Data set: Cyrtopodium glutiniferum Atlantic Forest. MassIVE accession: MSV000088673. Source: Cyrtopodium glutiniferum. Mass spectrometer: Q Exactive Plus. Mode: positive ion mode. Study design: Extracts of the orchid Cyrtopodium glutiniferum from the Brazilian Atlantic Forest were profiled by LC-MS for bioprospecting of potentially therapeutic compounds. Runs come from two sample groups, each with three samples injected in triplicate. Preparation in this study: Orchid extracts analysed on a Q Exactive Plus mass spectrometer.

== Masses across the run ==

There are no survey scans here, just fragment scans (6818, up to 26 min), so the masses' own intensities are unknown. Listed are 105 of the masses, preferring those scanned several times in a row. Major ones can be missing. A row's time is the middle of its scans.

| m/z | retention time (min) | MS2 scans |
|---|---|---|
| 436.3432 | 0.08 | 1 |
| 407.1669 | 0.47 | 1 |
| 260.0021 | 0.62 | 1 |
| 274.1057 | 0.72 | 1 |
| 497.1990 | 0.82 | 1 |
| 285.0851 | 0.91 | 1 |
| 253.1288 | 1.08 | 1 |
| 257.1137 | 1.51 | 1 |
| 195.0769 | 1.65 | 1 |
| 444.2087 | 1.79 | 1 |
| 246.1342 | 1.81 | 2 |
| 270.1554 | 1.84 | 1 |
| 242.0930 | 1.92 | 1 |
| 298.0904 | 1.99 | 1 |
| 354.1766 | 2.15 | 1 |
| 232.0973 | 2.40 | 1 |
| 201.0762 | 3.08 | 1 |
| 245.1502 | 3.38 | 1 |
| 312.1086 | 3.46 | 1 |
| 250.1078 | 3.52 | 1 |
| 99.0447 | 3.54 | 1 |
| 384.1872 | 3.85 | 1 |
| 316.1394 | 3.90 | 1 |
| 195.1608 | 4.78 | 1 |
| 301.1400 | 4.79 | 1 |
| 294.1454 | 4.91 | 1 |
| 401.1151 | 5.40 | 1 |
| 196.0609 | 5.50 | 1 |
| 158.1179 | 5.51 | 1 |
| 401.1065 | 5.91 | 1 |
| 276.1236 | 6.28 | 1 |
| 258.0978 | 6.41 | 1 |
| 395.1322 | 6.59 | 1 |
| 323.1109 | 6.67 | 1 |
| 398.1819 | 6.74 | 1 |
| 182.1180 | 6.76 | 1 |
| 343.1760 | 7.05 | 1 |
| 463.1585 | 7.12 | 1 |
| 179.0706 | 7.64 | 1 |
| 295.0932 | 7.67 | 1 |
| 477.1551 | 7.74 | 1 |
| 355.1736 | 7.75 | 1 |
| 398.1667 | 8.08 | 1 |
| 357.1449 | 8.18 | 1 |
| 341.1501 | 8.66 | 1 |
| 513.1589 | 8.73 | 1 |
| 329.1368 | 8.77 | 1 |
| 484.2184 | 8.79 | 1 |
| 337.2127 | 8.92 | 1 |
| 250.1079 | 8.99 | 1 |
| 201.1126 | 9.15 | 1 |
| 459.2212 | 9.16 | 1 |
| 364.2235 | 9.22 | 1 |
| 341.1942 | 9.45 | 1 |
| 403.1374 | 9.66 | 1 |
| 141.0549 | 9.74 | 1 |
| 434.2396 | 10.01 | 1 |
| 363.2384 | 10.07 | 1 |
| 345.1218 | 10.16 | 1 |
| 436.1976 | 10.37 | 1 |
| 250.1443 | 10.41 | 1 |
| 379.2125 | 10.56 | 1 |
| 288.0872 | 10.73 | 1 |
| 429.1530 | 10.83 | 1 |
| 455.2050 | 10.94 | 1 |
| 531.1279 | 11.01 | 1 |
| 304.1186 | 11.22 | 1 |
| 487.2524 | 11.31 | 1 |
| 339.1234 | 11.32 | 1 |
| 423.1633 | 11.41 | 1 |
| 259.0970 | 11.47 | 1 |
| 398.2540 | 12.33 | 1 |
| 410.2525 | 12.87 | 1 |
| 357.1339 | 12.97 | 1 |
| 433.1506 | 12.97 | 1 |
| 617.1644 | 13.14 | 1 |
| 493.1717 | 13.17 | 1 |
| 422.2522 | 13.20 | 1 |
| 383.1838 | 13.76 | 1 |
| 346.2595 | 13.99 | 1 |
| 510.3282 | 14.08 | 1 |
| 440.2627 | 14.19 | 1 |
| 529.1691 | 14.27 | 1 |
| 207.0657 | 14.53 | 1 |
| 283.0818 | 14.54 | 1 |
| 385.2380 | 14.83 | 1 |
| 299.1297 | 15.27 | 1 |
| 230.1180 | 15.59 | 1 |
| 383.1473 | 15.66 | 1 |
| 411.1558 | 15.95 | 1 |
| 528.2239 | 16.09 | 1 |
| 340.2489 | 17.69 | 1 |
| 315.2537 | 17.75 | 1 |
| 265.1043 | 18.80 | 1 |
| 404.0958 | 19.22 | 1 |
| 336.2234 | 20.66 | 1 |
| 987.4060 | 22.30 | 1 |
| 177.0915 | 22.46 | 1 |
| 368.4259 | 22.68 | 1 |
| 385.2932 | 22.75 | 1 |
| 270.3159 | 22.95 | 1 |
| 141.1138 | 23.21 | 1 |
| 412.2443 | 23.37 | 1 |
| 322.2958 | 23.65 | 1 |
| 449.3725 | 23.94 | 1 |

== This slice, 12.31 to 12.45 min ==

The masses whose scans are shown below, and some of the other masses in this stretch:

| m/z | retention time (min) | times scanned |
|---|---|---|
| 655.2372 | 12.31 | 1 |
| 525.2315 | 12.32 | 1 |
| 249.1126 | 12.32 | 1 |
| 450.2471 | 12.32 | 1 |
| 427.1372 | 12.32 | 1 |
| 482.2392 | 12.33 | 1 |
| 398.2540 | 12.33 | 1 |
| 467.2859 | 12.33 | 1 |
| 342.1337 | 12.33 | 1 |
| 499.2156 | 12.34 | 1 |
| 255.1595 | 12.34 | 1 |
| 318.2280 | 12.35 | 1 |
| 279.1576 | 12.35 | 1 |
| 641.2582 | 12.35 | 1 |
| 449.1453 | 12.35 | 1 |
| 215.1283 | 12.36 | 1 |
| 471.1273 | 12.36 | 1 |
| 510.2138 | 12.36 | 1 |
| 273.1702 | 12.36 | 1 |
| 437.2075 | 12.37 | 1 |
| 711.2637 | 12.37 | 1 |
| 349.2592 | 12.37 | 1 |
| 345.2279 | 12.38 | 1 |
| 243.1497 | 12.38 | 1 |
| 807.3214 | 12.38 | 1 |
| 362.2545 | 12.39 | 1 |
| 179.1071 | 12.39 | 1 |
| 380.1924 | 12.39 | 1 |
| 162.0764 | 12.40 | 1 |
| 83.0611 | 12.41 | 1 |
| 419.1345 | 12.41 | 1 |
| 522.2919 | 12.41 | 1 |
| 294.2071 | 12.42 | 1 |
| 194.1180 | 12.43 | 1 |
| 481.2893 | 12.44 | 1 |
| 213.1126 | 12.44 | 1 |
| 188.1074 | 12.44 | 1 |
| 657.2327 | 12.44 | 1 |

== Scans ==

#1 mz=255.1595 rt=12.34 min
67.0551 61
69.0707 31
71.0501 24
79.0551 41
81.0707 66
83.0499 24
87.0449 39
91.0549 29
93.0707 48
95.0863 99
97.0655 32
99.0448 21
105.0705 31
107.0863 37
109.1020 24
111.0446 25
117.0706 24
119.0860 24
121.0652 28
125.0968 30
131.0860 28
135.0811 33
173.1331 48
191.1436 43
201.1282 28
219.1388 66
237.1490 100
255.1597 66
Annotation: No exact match. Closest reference: FA 18:2;O3 ([M+H-H2O]+ 311.2217), shifted by -56.0626 (-C4H8). Ion formula C14H23O4+. The scaffold is a hypothesis.

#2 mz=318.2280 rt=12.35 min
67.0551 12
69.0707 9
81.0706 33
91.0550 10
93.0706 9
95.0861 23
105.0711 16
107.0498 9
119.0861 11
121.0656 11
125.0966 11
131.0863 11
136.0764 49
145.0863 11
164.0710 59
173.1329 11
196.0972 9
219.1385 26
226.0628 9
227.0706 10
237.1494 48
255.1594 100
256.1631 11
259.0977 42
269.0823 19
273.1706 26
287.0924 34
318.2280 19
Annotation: Mass differences fit C2H7N to 273.1706. By mass alone: 145.0863 C7H13O3+, 125.0966 C8H13O+, 95.0861 C7H11+, 81.0706 C6H9+, 67.0551 C5H7+. Formula: undetermined. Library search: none.

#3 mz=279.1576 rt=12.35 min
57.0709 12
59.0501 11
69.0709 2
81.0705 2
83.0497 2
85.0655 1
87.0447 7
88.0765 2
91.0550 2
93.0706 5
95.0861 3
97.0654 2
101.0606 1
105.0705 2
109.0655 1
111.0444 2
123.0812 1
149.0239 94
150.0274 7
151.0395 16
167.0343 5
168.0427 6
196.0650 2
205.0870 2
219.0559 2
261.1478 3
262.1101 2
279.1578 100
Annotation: Best ion formula, uncertain: C14H24NaO4+. Another ion of the same compound would help confirm this.

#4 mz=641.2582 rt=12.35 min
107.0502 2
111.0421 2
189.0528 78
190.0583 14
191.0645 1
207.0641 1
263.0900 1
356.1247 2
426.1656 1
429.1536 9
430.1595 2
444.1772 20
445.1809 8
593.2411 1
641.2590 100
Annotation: Ion C32H42NaO12+, likely [M+Na]+ of C32H42O12; structure open. Confidence 0.99.
Possible structures for C32H42O12 [M+Na]+ (probability):
- COc1cc(C(O)C(CO)Oc2c(OC)cc(CC(CO)C(CO)Cc3cc(OC)c(O)c(OC)c3)cc2OC)ccc1O (in silico): 19%
- something else: 81%

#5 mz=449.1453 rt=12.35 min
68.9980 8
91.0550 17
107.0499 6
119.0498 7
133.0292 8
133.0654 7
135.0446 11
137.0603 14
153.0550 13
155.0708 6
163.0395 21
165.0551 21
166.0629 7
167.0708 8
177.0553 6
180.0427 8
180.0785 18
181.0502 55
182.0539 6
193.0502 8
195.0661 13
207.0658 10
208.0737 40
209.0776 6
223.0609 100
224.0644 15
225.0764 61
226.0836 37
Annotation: Composition C22H25O10+; not identified further. Confidence 1.00. Class: Organooxygen compounds.

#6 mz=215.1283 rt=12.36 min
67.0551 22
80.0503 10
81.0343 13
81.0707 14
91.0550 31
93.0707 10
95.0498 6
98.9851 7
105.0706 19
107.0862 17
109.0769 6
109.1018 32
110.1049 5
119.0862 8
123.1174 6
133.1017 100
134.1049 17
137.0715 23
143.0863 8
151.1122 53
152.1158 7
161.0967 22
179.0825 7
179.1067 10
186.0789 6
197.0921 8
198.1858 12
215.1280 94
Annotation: Mass differences fit 2 H2O to 179.1067, 3 H2O to 161.0967, CH2O2 + H2O to 151.1122. Tentatively the lipid FA 11:2;O2 (C11H18O4, [M+H]+). Confidence 0.62.

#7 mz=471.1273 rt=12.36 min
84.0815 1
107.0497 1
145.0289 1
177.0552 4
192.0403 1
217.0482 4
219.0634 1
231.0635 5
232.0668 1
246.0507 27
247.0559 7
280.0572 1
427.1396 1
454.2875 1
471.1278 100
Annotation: Ion C22H24NaO10+, likely [M+Na]+ of C22H24O10; structure open. Confidence 0.89.

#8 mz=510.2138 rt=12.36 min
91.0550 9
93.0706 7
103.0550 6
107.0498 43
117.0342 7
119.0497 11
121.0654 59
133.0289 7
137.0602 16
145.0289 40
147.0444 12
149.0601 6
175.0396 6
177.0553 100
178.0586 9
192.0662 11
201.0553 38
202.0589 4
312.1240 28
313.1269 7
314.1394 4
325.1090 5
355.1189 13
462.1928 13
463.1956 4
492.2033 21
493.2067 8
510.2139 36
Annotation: Likely Erythro-canabisine H, COc1cc(C(O)C(CO)Oc2ccc(C=CC(=O)NCCc3ccc(O)cc3)cc2OC)ccc1O (C28H31NO8, [M+H]+). Confidence 0.73. Class: Lignan glycosides.
Possible structures for C28H31NO8 [M+H]+ (probability):
- Erythro-canabisine H, COc1cc(C(O)C(CO)Oc2ccc(C=CC(=O)NCCc3ccc(O)cc3)cc2OC)ccc1O: 73%
- something else: 27%

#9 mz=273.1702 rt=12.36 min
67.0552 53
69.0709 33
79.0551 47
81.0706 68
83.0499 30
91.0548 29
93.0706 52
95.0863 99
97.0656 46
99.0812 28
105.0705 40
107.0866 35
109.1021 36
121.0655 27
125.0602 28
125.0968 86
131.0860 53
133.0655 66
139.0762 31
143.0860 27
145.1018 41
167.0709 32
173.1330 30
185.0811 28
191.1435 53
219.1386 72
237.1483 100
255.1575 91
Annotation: Mass differences fit 3 H2O to 219.1386. By mass alone: 125.0968 C8H13O+, 95.0863 C7H11+, 93.0706 C7H9+, 81.0706 C6H9+, 79.0551 C6H7+. Formula: undetermined. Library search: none.

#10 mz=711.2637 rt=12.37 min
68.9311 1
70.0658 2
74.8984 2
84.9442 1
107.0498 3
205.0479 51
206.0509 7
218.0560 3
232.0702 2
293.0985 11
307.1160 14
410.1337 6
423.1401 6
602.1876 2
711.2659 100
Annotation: Ion C35H44NaO14+, likely [M+Na]+ of C35H44O14; structure open. Confidence 0.84.

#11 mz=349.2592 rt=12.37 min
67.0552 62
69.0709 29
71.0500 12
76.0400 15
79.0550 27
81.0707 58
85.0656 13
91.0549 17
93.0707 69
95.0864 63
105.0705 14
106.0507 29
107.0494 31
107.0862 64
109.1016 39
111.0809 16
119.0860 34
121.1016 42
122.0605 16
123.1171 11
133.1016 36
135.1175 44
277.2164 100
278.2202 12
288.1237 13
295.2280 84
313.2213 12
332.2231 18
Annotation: Mass differences fit 3 H2O to 295.2280. Ion C18H37O6+, likely [M+H]+ of C18H36O6; structure open. Confidence 0.96.
Possible structures for C18H36O6 [M+H]+ (probability):
- 9,10,12,13-Tetrahydroxyoctadecanoic acid, CCCCCC(O)C(O)CC(O)C(O)CCCCCCCC(=O)O: 19%
- O=C(O)CCCCCCCC(O)CCC(O)C(O)CCCCCO (in silico): 5%
- something else: 76%

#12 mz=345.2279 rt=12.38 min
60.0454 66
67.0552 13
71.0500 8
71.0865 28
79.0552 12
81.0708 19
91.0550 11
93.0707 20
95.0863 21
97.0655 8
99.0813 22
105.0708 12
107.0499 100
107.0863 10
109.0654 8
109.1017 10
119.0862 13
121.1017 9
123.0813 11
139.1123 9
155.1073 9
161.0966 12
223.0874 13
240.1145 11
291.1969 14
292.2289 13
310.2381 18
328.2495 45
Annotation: Mass differences fit 3 H2O to 291.1969. Ion C18H33O6+, likely [M+H]+ of C18H32O6; structure open. Confidence 0.74.

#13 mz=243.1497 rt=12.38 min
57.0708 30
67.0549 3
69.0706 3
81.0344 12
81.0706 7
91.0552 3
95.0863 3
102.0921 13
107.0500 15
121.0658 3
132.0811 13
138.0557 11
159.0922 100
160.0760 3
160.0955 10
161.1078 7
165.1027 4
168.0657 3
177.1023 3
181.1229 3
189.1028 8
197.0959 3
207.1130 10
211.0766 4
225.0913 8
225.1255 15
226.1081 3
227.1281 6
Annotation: Composition C15H19N2O+; not identified further. Confidence 0.99.

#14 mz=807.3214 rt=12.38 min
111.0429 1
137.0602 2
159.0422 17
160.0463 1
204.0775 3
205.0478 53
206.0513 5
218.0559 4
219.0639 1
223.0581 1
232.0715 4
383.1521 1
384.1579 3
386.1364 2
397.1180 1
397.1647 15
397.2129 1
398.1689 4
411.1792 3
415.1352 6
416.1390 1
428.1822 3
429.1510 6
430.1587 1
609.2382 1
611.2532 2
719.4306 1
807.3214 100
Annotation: Best ion formula, uncertain: C41H52NaO15+. Confidence 0.70.
Possible structures for C41H52O15 [M+Na]+ (probability):
- COc1cc(CC(CO)C(CO)Cc2ccc(OC(CO)C(O)c3cc(OC)c(OC(CO)C(O)c4ccc(O)c(OC)c4)c(OC)c3)c(OC)c2)ccc1O (in silico): 10%
- something else: 90%

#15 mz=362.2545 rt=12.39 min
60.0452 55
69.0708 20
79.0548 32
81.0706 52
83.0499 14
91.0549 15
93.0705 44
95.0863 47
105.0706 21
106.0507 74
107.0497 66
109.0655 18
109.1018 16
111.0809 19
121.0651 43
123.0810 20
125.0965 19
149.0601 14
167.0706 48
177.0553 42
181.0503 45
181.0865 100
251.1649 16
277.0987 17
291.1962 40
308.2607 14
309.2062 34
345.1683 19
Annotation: Appears at about the same time as scan 12, and together they fit one molecule, C18H32O6, as [M+H]+ there and [M+NH4]+ here. The ion is then C18H36NO6+.

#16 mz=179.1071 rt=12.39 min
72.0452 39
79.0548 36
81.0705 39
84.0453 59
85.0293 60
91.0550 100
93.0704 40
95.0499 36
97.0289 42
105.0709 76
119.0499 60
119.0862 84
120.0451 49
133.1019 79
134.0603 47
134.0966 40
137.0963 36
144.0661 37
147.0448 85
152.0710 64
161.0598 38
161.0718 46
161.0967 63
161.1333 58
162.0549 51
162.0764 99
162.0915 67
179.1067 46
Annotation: Composition C11H15O2+; not identified further. May be an in-source fragment. Confidence 1.00.

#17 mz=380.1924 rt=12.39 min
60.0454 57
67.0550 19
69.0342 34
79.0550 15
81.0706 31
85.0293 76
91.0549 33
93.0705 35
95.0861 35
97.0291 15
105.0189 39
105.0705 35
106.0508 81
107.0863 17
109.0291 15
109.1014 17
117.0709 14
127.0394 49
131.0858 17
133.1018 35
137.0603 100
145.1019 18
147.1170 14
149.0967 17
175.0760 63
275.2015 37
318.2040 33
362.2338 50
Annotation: By mass alone: 133.1018 C10H13+, 127.0394 C6H7O3+, 106.0508 C3H8NO3+, 105.0189 C3H5O4+, 85.0293 C4H5O2+. Tentative formulas, best first: C16H30NO9+ 0.82. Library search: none.

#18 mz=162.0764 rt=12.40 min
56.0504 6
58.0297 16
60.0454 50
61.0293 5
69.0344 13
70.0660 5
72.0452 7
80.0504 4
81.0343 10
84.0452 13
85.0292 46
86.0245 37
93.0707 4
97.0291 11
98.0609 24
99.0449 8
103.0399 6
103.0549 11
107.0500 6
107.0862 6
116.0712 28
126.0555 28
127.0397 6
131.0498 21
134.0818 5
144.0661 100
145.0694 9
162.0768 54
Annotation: Composition C6H12NO4+; not identified further. Confidence 1.00.
Possible structures (probability):
- 2-amino-3,4,5,6-tetrahydroxyhexanal, NC(C=O)C(O)C(O)C(O)CO as [M+H-H2O]+: 11%
- Glucosamine, NC1C(O)OC(CO)C(O)C1O as [M+H-H2O]+: 5%
- 3-amino-2,3-dideoxy-scyllo-inosose, NC1CC(=O)C(O)C(O)C1O as [M+H]+: 3%
- something else: 81%

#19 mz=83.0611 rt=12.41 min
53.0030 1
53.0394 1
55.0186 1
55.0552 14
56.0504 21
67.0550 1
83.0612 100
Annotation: Mass differences fit HCN to 56.0504. Best ion formula, uncertain: C4H7N2+. Confidence 0.83.
Possible structures for C4H6N2 [M+H]+ (probability):
- Fomepizole, Cc1cn[nH]c1: 9%
- 4-methylimidazole, Cc1cnc[nH]1: 7%
- 1-Methylimidazole, Cn1ccnc1: 5%
- 2-Methylimidazole, Cc1ncc[nH]1: 4%
- something else: 75%

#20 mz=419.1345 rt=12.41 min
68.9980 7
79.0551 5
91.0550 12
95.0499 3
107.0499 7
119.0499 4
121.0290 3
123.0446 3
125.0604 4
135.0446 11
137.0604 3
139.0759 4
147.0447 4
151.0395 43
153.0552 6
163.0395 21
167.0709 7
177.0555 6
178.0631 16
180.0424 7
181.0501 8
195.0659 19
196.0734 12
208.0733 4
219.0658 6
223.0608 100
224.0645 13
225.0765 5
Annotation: Composition C21H23O9+; not identified further. Confidence 1.00.

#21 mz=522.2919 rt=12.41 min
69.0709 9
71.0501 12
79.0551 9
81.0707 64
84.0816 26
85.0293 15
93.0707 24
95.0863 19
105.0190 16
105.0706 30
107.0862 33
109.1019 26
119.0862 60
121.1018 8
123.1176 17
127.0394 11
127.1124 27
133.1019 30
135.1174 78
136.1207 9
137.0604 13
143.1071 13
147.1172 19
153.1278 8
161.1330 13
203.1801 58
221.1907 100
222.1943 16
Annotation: Composition C24H44NO11+; not identified further. Confidence 0.95.

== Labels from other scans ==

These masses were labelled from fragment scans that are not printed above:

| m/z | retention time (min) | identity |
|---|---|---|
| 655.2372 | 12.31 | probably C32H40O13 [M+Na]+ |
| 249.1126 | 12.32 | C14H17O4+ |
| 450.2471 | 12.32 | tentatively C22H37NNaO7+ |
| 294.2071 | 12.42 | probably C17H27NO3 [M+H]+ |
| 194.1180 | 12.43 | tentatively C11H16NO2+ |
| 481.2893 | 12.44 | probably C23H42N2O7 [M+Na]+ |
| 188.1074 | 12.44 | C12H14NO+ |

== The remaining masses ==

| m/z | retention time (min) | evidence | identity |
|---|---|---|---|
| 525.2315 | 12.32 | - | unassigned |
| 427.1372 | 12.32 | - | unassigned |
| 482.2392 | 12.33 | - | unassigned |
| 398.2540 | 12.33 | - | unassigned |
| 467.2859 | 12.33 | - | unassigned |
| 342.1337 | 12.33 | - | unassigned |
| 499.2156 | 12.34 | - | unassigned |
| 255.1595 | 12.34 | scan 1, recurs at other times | C14H23O4+ (perhaps background, or a peak's tail) |
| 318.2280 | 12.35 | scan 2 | unassigned |
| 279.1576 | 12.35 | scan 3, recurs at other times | tentatively C14H24NaO4+ (perhaps background, or a peak's tail) |
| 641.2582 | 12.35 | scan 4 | probably C32H42O12 [M+Na]+ |
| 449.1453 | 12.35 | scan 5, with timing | probably [M+H]+ of the molecule that gives 471.1273 (C22H24O10) |
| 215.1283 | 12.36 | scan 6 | tentatively FA 11:2;O2, C11H18O4 [M+H]+ |
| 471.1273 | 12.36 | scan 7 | probably C22H24O10 [M+Na]+ |
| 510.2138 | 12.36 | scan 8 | likely Erythro-canabisine H, C28H31NO8 [M+H]+ |
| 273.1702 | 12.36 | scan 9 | unassigned |
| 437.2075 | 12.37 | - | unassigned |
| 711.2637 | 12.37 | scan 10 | probably C35H44O14 [M+Na]+ |
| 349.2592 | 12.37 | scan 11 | probably C18H36O6 [M+H]+ |
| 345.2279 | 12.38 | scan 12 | probably C18H32O6 [M+H]+ |
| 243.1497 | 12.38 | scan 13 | C15H19N2O+ |
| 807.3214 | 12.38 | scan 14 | tentatively C41H52NaO15+ |
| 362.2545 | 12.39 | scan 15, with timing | probably [M+NH4]+ of the molecule that gives 345.2279 (C18H32O6) |
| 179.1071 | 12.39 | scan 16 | C11H15O2+ |
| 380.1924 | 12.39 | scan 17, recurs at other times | unassigned (perhaps background, or a peak's tail) |
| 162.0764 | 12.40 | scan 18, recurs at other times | C6H12NO4+ (perhaps background, or a peak's tail) |
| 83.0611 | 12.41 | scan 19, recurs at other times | tentatively C4H7N2+ (perhaps background, or a peak's tail) |
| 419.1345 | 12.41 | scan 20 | C21H23O9+ |
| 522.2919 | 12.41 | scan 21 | C24H44NO11+ |
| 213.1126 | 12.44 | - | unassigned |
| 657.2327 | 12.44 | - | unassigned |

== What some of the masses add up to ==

- At 12.36 min, 2 masses probably come from one molecule, C22H24O10: 471.1273 [M+Na]+ and 449.1453 [M+H]+.
- At 12.38 min, 2 masses probably come from one molecule, C18H32O6: 345.2279 [M+H]+ and 362.2545 [M+NH4]+.